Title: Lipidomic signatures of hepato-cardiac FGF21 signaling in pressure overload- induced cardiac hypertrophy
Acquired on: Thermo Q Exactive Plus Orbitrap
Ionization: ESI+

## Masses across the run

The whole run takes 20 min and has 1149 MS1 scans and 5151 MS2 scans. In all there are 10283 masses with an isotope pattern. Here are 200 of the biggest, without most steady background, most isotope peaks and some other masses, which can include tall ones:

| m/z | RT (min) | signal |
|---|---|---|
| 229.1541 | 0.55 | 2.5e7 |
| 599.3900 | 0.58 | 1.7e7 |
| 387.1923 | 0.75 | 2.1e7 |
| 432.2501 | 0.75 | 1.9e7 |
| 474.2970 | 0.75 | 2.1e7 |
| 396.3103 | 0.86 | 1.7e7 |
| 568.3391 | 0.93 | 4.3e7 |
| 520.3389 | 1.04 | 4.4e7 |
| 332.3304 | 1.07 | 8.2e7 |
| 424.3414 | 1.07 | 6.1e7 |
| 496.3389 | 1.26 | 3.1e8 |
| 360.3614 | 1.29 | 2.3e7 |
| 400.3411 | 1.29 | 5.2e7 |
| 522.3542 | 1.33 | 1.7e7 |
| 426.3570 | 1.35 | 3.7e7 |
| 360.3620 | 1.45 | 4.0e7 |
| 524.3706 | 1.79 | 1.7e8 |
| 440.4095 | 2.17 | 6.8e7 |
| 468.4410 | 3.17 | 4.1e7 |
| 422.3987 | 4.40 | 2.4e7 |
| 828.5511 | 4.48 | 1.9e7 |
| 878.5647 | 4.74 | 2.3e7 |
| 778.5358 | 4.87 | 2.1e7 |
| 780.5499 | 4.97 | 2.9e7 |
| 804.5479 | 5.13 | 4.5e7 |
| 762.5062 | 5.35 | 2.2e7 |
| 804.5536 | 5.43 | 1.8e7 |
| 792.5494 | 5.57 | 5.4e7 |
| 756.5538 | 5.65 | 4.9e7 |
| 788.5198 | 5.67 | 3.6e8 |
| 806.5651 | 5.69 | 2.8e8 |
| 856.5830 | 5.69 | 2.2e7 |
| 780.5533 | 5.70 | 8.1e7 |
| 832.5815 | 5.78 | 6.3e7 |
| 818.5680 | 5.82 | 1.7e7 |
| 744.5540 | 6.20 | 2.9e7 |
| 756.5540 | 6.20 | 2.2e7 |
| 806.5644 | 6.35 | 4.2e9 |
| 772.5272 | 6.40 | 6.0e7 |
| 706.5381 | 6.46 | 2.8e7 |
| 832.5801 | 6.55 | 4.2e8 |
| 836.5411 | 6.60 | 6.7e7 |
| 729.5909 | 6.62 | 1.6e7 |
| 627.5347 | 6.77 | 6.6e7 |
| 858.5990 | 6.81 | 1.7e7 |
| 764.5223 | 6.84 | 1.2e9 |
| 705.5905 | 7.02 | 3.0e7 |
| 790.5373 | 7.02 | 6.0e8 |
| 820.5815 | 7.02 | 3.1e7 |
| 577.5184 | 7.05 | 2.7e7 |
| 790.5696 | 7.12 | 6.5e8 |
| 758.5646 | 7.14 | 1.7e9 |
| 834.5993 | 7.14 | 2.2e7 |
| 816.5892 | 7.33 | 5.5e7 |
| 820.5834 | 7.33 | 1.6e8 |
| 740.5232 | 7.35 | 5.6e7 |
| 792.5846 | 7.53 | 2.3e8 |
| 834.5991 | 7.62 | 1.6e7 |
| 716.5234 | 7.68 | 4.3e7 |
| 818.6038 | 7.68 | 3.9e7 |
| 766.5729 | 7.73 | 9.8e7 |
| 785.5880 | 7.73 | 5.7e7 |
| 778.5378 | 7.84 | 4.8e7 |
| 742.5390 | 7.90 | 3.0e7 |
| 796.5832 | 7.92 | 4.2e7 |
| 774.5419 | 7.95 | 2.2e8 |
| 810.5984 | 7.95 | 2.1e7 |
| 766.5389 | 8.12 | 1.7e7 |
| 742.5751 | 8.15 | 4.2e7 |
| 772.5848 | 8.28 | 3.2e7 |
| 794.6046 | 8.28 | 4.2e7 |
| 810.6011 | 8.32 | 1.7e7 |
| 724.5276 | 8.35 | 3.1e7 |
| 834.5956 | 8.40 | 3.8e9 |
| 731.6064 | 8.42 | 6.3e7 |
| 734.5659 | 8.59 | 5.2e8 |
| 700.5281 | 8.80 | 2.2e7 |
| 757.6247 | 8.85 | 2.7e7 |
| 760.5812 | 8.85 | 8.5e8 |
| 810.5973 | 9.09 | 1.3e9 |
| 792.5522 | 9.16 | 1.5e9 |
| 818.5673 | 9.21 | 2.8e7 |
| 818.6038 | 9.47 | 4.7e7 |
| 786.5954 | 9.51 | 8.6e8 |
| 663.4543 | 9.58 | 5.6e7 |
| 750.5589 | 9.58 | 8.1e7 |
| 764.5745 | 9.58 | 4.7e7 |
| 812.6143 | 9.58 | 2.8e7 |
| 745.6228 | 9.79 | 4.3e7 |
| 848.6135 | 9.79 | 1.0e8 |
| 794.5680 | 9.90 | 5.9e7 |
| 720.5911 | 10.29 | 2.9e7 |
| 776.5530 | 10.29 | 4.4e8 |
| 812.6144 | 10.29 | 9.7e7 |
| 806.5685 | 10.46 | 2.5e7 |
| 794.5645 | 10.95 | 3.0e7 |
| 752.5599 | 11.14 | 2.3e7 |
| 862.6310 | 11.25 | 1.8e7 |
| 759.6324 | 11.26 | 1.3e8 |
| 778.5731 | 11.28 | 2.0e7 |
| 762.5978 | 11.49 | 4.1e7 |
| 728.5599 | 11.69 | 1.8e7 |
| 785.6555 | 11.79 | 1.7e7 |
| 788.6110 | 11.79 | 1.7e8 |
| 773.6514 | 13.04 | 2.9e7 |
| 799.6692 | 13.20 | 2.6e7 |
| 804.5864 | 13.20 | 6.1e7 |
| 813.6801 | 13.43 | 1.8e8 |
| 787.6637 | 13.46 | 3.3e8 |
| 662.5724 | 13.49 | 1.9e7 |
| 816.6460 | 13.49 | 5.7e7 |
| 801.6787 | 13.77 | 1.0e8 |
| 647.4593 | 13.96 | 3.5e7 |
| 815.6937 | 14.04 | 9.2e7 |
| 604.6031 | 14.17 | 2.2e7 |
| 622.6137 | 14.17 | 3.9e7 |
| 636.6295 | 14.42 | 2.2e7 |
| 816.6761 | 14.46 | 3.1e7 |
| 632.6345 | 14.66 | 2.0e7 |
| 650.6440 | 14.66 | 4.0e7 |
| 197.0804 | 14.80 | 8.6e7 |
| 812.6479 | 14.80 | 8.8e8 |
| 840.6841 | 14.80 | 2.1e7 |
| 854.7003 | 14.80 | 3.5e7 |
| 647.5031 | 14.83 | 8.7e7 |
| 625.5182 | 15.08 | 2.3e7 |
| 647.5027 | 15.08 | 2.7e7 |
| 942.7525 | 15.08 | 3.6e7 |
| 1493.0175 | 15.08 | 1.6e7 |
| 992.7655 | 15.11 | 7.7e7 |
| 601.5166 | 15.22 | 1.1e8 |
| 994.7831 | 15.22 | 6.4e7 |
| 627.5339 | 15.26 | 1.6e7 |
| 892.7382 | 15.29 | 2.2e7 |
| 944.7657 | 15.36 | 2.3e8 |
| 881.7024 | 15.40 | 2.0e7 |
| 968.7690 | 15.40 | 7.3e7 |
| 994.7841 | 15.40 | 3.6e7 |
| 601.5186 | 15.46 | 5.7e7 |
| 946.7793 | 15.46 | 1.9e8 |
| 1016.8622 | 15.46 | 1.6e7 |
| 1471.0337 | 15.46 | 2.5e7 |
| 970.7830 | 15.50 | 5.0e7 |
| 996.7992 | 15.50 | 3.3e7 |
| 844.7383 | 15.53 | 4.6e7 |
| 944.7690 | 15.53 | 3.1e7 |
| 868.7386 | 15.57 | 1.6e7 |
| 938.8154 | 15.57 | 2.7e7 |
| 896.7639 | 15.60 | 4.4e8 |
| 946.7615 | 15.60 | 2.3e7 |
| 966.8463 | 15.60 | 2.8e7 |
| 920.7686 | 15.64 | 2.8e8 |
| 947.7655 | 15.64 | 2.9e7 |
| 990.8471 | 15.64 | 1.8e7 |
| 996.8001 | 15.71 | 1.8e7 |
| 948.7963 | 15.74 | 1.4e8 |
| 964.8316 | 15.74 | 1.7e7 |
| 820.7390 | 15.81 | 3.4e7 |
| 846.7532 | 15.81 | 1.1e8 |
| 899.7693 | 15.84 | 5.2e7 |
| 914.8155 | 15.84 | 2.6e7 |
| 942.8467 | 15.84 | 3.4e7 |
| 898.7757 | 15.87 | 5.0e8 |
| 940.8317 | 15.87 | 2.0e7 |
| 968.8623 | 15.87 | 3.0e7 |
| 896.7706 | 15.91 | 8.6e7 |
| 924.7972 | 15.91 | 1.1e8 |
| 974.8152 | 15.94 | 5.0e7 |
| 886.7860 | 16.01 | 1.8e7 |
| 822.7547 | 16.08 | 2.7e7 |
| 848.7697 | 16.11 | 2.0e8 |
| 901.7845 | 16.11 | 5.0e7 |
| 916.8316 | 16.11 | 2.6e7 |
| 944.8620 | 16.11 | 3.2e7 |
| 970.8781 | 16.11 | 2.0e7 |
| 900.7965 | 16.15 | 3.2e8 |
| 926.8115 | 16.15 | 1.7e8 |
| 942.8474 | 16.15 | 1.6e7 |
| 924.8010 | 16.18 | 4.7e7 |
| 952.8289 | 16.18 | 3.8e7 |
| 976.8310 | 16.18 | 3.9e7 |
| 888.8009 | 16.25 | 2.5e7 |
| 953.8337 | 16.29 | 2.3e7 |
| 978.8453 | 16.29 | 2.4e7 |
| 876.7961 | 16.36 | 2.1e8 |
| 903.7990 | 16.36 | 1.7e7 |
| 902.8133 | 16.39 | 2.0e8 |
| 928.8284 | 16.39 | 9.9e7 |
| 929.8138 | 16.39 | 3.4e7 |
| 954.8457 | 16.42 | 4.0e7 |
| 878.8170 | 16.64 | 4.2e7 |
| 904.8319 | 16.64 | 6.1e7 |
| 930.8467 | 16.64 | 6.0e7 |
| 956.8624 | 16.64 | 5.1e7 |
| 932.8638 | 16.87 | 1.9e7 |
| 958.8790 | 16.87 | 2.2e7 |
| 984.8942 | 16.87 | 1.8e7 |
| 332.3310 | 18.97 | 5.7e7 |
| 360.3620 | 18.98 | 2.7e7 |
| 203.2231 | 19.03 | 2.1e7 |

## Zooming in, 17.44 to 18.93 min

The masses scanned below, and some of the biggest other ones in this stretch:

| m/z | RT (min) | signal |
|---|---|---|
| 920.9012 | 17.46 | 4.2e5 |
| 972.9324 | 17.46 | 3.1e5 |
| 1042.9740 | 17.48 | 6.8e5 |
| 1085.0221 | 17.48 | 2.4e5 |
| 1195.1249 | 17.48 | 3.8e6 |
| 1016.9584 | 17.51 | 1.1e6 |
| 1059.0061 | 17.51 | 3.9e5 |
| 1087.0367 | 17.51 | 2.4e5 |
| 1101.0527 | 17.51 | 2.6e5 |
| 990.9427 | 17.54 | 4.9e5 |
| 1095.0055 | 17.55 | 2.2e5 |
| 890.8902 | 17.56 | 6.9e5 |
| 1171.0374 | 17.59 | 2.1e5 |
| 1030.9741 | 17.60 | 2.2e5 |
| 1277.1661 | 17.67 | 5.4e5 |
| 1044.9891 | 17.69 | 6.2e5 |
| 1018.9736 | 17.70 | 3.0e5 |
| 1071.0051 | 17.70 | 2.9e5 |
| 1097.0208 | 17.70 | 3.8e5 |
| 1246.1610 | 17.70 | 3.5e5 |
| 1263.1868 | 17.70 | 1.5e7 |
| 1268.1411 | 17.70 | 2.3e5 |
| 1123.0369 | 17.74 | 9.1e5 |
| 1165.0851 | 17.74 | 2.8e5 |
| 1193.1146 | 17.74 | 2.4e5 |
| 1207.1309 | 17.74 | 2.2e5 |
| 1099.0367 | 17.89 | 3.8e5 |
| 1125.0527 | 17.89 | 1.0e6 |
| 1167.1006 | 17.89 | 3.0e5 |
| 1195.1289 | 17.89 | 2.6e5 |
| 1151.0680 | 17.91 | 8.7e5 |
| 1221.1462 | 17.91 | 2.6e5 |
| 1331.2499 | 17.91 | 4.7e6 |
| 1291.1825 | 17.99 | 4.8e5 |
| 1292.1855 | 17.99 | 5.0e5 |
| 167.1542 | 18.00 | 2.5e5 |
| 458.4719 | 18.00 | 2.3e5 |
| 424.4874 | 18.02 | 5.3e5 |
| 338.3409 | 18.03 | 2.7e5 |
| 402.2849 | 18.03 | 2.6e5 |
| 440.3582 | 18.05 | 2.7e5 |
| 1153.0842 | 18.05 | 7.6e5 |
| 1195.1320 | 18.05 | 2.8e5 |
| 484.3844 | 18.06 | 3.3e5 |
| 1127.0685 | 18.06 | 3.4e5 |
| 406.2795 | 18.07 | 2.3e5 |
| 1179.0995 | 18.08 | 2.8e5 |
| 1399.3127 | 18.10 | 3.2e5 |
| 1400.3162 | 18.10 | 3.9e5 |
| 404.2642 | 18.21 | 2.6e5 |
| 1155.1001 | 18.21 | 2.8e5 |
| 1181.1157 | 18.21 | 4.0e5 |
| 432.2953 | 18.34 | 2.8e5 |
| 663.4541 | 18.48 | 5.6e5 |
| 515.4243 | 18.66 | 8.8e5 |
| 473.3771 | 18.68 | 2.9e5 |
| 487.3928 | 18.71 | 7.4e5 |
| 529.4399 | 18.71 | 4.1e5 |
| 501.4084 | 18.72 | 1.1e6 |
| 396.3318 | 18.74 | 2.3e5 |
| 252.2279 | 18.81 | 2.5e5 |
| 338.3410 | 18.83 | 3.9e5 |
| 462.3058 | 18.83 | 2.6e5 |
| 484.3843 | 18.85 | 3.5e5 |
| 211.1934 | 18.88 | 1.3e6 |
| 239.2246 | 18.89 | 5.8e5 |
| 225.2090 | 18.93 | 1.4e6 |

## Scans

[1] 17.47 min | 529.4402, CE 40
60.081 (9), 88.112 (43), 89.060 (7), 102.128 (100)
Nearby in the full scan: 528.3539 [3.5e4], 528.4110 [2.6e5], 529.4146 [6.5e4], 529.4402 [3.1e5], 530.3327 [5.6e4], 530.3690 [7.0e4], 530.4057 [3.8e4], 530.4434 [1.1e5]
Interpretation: Fragments with one fitting formula: 102.128 C6H16N+, 89.060 C4H9O2+, 88.112 C5H14N+, 60.081 C3H10N+. Formula candidates: C30H61N2O3S+ 0.22.

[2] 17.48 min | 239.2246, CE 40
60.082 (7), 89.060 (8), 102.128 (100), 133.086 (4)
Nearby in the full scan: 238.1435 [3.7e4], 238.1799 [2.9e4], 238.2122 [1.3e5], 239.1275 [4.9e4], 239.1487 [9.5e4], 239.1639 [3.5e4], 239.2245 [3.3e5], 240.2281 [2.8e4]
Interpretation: Fragments with one fitting formula: 102.128 C6H16N+, 60.082 C3H10N+.

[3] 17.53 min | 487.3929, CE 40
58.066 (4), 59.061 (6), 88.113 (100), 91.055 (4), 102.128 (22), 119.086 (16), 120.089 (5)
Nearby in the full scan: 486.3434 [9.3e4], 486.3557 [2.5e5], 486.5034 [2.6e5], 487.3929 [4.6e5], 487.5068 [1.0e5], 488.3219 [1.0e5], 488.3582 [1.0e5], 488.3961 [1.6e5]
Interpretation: Fragments with one fitting formula: 119.086 C9H11+, 102.128 C6H16N+, 88.113 C5H14N+, 59.061 C2H7N2+. Formula candidates: C27H55N2O3S+ 0.47.

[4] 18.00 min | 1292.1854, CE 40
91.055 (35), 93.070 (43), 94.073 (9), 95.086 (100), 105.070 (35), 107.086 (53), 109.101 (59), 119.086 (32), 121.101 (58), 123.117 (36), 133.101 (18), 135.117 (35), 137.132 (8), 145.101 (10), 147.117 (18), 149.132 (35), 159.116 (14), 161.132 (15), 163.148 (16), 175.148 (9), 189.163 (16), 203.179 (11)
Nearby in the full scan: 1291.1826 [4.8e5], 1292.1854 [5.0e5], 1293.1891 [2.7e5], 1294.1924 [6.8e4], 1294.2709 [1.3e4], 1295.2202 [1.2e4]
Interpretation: Fragments with one fitting formula: 163.148 C12H19+, 149.132 C11H17+, 147.117 C11H15+, 145.101 C11H13+, 135.117 C10H15+, 133.101 C10H13+, 123.117 C9H15+, 121.101 C9H13+, 119.086 C9H11+, 109.101 C8H13+, 107.086 C8H11+, 105.070 C8H9+, 95.086 C7H11+, 93.070 C7H9+, 91.055 C7H7+. Often a marker: 91.055 (benzyl or tropylium); isomers are possible.

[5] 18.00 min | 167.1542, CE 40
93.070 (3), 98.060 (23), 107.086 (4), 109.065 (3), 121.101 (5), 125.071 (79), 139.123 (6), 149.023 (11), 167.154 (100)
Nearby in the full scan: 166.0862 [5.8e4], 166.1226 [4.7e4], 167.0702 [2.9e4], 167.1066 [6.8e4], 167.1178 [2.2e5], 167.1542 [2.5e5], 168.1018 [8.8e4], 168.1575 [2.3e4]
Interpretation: Tentative composition C10H19N2+. The spectrum may be mixed.

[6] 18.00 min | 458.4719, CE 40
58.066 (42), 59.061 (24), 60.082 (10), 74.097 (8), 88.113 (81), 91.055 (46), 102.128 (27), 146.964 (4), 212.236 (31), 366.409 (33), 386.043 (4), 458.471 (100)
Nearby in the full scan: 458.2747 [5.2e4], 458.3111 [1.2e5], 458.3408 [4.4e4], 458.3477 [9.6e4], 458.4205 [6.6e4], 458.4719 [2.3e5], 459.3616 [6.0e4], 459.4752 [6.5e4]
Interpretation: Ion C32H60N+, likely [M]+ of C32H60N; structure open. (p = 0.91).
Assigned peaks:
  58.066 C3H8N+
  60.082 C3H10N+
  74.097 C4H12N+
  88.113 C5H14N+
  91.055 C7H7+
  102.128 C6H16N+
  366.409 C25H52N+ (loss of C7H8)
  458.471 C32H60N+ precursor

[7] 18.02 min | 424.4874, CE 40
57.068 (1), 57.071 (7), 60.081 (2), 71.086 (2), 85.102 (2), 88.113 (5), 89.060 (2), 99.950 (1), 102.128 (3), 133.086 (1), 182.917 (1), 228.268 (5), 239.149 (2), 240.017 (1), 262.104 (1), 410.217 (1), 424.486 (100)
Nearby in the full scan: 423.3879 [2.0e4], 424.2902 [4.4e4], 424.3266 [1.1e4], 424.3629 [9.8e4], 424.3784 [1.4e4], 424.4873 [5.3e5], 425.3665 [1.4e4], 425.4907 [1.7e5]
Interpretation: Tentative composition C29H62N+. (p = 0.77).
Chance of each structure:
  N-methyl-N-tetradecyltetradecan-1-amine, CCCCCCCCCCCCCCN(C)CCCCCCCCCCCCCC as [M+H]+ (8%)
  CCCCCCCCCCCCCC[N+](C)(CC)CCCCCCCCCCCC as [M]+ (in silico) (5%)
  none of these (87%)
Assigned peaks:
  57.071 C4H9+
  60.081 C3H10N+
  71.086 C5H11+
  85.102 C6H13+
  88.113 C5H14N+
  102.128 C6H16N+
  228.268 C15H34N+
  424.486 C29H62N+ precursor

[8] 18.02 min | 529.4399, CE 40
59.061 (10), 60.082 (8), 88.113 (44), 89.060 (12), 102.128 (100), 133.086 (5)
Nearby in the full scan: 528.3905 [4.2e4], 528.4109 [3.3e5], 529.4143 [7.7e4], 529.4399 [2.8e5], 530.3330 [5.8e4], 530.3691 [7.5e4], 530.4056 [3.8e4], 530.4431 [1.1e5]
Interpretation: Fragments with one fitting formula: 102.128 C6H16N+, 89.060 C4H9O2+, 88.113 C5H14N+, 60.082 C3H10N+, 59.061 C2H7N2+. Formula candidates: C30H61N2O3S+ 0.19.

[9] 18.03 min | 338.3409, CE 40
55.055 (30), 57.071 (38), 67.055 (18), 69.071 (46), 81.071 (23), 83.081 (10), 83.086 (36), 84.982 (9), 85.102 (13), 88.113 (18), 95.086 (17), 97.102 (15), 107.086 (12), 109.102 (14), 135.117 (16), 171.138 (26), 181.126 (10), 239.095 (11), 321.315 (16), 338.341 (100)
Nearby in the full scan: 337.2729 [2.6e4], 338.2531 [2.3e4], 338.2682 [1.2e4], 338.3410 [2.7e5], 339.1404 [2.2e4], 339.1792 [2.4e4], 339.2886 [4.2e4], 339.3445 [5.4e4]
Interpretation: Ion C22H44NO+, likely [M+H]+ of C22H43NO; structure open. (p = 0.89).
Assigned peaks:
  55.055 C4H7+
  57.071 C4H9+
  67.055 C5H7+
  69.071 C5H9+
  81.071 C6H9+
  83.086 C6H11+
  85.102 C6H13+
  88.113 C5H14N+
  95.086 C7H11+
  97.102 C7H13+
  107.086 C8H11+
  109.102 C8H13+
  135.117 C10H15+
  321.315 C22H41O+ (loss of NH3)
  338.341 C22H44NO+ precursor

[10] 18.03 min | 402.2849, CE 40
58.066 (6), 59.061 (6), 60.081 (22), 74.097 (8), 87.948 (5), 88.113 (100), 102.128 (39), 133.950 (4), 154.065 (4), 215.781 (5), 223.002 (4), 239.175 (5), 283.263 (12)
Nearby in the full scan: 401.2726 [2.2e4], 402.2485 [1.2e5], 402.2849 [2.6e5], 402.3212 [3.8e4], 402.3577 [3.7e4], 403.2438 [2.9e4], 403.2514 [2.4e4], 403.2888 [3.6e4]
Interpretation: Tentative composition C21H40NO6+. (p = 0.72).
Assigned peaks:
  58.066 C3H8N+
  60.081 C3H10N+
  74.097 C4H12N+
  88.113 C5H14N+
  102.128 C6H16N+
  154.065 C11H8N+
  283.263 C18H35O2+

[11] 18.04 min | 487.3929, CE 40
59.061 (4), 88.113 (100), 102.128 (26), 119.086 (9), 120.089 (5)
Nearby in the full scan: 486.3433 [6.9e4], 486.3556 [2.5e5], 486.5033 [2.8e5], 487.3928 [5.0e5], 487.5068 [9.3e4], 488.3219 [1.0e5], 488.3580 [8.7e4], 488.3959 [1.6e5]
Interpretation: Formula candidates: C27H55N2O3S+ 0.56. Top candidate: [M+H]+ of C27H54N2O3S. If C27H55N2O3S+: fragment formulas: 119.086 C9H11+, 102.128 C6H16N+, 88.113 C5H14N+, 59.061 C2H7N2+.

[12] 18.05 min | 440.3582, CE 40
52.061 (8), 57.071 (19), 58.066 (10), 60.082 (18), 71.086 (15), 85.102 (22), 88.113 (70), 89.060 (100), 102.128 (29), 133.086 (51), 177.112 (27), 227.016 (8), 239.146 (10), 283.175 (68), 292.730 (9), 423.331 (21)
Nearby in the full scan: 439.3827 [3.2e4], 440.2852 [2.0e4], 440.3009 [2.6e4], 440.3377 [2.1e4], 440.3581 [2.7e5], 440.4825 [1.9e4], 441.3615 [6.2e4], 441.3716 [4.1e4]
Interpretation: Tentative composition C22H50NO7+. (p = 0.87).
Assigned peaks:
  57.071 C4H9+
  71.086 C5H11+
  85.102 C6H13+
  89.060 C4H9O2+
  133.086 C6H13O3+
  177.112 C8H17O4+
  283.175 C12H27O7+
  423.331 C22H47O7+ (loss of NH3)

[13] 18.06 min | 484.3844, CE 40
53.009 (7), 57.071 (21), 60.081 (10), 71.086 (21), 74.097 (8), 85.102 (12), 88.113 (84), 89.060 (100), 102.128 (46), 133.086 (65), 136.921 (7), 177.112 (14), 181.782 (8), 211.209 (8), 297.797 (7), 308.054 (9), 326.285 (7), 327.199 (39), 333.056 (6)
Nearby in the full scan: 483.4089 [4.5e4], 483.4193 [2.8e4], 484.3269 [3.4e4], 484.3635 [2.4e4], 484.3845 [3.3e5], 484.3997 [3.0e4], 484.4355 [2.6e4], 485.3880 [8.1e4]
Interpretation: Tentative composition C24H54NO8+. (p = 0.85). Class: Organooxygen compounds.
Assigned peaks:
  57.071 C4H9+
  71.086 C5H11+
  85.102 C6H13+
  89.060 C4H9O2+
  133.086 C6H13O3+
  177.112 C8H17O4+

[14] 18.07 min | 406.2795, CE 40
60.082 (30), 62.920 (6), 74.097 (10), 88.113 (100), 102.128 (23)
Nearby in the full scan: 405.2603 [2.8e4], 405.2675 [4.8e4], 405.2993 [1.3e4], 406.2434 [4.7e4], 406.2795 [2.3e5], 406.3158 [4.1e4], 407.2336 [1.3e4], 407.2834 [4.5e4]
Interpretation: Fragments with one fitting formula: 102.128 C6H16N+, 88.113 C5H14N+, 74.097 C4H12N+, 60.082 C3H10N+. Formula candidates: C20H40NO7+ 0.88.

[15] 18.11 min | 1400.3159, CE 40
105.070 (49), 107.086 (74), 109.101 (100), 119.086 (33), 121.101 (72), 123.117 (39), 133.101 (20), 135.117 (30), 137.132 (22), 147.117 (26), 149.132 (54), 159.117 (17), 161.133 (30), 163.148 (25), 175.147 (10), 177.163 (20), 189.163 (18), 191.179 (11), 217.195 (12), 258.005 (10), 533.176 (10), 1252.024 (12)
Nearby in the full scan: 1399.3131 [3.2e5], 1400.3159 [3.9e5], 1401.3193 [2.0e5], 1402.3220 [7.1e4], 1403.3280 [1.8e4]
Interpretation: Fragments with one fitting formula: 163.148 C12H19+, 161.133 C12H17+, 159.117 C12H15+, 149.132 C11H17+, 147.117 C11H15+, 137.132 C10H17+, 135.117 C10H15+, 133.101 C10H13+, 123.117 C9H15+, 121.101 C9H13+, 119.086 C9H11+, 109.101 C8H13+, 107.086 C8H11+, 105.070 C8H9+.

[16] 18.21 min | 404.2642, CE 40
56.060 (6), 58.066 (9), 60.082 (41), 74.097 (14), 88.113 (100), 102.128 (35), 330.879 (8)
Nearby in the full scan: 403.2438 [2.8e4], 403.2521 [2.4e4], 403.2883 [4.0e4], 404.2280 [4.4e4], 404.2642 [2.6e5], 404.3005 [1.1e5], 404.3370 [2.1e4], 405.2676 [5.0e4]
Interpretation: Fragments with one fitting formula: 102.128 C6H16N+, 88.113 C5H14N+, 74.097 C4H12N+, 60.082 C3H10N+, 58.066 C3H8N+. Formula candidates: C20H38NO7+ 0.89.

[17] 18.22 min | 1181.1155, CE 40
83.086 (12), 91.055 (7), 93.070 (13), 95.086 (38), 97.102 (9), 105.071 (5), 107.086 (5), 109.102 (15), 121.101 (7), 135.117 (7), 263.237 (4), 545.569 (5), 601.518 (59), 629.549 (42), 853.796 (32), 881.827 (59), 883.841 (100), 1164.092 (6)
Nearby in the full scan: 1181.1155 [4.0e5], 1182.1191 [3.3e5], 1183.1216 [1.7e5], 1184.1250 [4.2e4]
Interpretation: The ion is C77H146NO6+. (p = 0.92).
Assigned peaks:
  83.086 C6H11+
  91.055 C7H7+
  93.070 C7H9+
  95.086 C7H11+
  97.102 C7H13+
  105.071 C8H9+
  107.086 C8H11+
  109.102 C8H13+
  121.101 C9H13+
  135.117 C10H15+
  263.237 C18H31O+
  853.796 C56H103NO4+•
  881.827 C58H107NO4+•
  883.841 C58H109NO4+•
  1164.092 C77H143O6+ (loss of NH3)

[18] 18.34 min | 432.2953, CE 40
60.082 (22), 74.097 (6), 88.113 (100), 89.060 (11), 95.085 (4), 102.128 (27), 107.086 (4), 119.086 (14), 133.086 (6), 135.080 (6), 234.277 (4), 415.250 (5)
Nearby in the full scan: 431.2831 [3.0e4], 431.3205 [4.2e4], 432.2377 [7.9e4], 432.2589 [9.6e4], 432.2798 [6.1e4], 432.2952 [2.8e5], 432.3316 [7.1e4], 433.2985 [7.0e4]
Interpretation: Formula candidates: C22H42NO7+ 0.83. If C22H42NO7+: assigned product ions: 135.080 C9H11O+, 133.086 C6H13O3+, 119.086 C9H11+, 107.086 C8H11+, 102.128 C6H16N+, 95.085 C7H11+, 89.060 C4H9O2+, 88.113 C5H14N+, 74.097 C4H12N+, 60.082 C3H10N+. The spectrum may be mixed.

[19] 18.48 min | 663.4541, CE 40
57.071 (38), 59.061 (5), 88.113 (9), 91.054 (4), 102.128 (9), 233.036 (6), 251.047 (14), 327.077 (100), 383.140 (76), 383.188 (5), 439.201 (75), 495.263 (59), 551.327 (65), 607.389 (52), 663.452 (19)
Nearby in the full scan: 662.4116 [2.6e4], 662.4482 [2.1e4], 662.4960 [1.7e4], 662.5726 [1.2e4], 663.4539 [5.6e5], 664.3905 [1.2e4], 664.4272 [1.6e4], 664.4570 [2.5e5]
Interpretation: Tentative composition C42H64O4P+. The call may need more than this one scan. (p = 0.72).
Chance of each structure for C42H63O4P [M+H]+:
  Tris(2,4-di-tert-butylphenyl)phosphate, CC(C)(C)c1ccc(OP(=O)(Oc2ccc(C(C)(C)C)cc2C(C)(C)C)Oc2ccc(C(C)(C)C)cc2C(C)(C)C)c(C(C)(C)C)c1 (28%)
  none of these (72%)
Assigned peaks:
  57.071 C4H9+
  91.054 C7H7+
  233.036 C12H10O3P+
  251.047 C12H12O4P+
  383.140 C22H24O4P+
  551.327 C34H48O4P+
  607.389 C38H56O4P+ (loss of C4H8)
  663.452 C42H64O4P+ precursor

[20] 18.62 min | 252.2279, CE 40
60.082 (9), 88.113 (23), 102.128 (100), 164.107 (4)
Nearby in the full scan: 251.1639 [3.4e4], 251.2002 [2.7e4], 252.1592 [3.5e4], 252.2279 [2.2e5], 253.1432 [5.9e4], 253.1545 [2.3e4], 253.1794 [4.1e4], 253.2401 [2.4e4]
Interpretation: Fragments with one fitting formula: 102.128 C6H16N+, 88.113 C5H14N+, 60.082 C3H10N+.

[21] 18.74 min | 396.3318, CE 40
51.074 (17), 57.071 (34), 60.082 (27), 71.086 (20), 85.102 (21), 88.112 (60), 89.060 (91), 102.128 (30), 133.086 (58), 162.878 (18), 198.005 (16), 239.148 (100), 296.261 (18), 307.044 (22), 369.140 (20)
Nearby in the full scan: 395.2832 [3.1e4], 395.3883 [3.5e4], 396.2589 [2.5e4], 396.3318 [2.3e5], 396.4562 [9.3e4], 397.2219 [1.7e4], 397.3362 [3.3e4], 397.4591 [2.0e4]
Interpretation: The ion is C20H46NO6+. (p = 0.98).
Assigned peaks:
  57.071 C4H9+
  71.086 C5H11+
  85.102 C6H13+
  89.060 C4H9O2+
  133.086 C6H13O3+
  239.148 C10H23O6+
  296.261 C18H34NO2+

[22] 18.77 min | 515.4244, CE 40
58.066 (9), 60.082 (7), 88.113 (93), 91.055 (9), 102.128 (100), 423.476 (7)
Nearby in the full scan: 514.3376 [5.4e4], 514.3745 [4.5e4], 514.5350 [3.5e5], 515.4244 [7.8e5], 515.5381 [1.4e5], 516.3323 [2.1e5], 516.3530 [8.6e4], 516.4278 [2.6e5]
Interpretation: Fragments with one fitting formula: 102.128 C6H16N+, 91.055 C7H7+, 88.113 C5H14N+, 60.082 C3H10N+, 58.066 C3H8N+. Formula candidates: C29H59N2O3S+ 0.28.

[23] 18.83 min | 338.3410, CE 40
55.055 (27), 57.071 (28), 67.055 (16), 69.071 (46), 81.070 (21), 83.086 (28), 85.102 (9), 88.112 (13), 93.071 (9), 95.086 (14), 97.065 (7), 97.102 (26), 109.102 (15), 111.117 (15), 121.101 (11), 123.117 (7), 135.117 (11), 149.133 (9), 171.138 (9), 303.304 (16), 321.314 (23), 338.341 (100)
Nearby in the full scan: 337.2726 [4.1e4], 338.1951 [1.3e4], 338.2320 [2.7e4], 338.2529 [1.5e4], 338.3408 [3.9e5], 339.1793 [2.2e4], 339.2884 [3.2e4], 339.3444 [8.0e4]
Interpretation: Lipid FA 22:1 amide (C22H43NO, [M+H]+); chains and positions are not fixed. (p = 0.94).
Assigned peaks:
  55.055 C4H7+
  57.071 C4H9+
  67.055 C5H7+
  69.071 C5H9+
  81.070 C6H9+
  83.086 C6H11+
  85.102 C6H13+
  88.112 C5H14N+
  93.071 C7H9+
  95.086 C7H11+
  97.065 C6H9O+
  97.102 C7H13+
  109.102 C8H13+
  111.117 C8H15+
  121.101 C9H13+
  123.117 C9H15+
  135.117 C10H15+
  149.133 C11H17+
  303.304 C22H39+ (loss of H2O + NH3)
  321.314 C22H41O+ (loss of NH3)
  338.341 C22H44NO+ precursor

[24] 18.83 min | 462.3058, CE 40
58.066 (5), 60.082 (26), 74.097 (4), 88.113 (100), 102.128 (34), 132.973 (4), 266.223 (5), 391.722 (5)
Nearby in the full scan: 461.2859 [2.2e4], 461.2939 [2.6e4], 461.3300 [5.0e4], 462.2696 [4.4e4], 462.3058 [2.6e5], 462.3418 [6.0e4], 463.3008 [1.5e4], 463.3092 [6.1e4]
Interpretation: Fragments with one fitting formula: 102.128 C6H16N+, 88.113 C5H14N+, 60.082 C3H10N+.

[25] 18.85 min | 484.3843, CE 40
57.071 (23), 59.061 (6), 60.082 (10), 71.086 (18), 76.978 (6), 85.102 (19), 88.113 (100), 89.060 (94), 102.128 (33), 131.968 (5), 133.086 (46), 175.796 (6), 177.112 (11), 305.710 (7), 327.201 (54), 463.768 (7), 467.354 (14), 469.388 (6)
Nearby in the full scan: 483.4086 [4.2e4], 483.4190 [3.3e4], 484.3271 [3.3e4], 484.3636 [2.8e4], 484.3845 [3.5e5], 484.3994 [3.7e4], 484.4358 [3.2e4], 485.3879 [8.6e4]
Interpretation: Tentative composition C24H54NO8+. (p = 0.85). Class: Organooxygen compounds.
Assigned peaks:
  57.071 C4H9+
  71.086 C5H11+
  85.102 C6H13+
  89.060 C4H9O2+
  133.086 C6H13O3+
  177.112 C8H17O4+
  327.201 C14H31O8+

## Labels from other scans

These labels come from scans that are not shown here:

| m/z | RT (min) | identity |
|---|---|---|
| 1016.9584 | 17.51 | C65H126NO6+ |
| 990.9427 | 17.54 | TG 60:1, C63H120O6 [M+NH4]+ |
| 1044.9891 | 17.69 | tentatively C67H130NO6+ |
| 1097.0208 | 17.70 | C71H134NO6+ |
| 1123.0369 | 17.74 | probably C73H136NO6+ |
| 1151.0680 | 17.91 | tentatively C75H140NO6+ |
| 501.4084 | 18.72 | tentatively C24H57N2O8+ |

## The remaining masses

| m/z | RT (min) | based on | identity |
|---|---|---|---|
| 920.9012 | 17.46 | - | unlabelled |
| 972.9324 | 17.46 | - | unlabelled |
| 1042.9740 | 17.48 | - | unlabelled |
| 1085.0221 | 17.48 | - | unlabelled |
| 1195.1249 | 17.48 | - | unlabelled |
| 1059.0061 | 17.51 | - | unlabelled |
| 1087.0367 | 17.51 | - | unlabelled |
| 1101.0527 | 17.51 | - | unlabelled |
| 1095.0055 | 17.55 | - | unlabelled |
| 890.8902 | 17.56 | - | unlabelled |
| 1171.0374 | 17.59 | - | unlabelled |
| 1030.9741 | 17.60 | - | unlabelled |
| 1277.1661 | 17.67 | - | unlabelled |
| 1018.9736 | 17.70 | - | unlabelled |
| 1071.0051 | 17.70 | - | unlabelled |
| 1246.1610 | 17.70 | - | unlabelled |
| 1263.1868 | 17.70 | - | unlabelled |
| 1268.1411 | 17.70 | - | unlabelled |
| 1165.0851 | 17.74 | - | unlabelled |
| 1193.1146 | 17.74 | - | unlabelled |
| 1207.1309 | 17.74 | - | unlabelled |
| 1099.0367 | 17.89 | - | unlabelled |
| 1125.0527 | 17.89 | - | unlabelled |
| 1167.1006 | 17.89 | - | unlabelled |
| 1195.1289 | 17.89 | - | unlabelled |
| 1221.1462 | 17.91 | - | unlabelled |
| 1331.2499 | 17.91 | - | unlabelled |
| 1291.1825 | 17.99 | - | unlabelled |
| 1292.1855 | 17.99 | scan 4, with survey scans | probably an isotope peak of 1291.1825 |
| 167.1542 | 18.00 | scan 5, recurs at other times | tentatively C10H19N2+ (the spectrum may be mixed) (perhaps background, or a peak's tail) |
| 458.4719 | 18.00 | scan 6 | probably C32H60N [M]+ |
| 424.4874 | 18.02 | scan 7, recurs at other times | tentatively C29H62N+ (perhaps background, or a peak's tail) |
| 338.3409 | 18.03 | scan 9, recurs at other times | probably C22H43NO [M+H]+ (perhaps background, or a peak's tail) |
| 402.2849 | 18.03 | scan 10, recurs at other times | tentatively C21H40NO6+ (perhaps background, or a peak's tail) |
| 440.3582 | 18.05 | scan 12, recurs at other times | tentatively C22H50NO7+ (perhaps background, or a peak's tail) |
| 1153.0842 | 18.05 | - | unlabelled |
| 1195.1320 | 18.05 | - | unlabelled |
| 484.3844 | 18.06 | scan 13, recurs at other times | tentatively C24H54NO8+ (perhaps background, or a peak's tail) |
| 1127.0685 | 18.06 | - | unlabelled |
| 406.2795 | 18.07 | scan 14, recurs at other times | unlabelled (perhaps background, or a peak's tail) |
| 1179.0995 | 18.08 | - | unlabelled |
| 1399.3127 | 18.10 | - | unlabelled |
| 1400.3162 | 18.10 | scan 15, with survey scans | probably an isotope peak of 1399.3127 |
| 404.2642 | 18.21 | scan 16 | unlabelled |
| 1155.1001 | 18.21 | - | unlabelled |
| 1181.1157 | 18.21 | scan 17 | C77H146NO6+ |
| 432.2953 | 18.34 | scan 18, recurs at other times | unlabelled (perhaps background, or a peak's tail) |
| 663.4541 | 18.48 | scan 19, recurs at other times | tentatively C42H64O4P+ (perhaps background, or a peak's tail) |
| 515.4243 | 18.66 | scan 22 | unlabelled |
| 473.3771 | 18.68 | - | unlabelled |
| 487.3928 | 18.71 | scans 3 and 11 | unlabelled |
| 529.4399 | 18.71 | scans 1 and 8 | unlabelled |
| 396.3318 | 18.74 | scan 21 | C20H46NO6+ |
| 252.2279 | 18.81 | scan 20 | unlabelled |
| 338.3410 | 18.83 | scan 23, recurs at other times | FA 22:1 amide, C22H43NO [M+H]+, usually a lab contaminant (perhaps background, or a peak's tail) |
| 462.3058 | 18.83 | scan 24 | unlabelled |
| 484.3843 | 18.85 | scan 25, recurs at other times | tentatively C24H54NO8+ (perhaps background, or a peak's tail) |
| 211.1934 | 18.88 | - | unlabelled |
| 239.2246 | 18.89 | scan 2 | unlabelled |
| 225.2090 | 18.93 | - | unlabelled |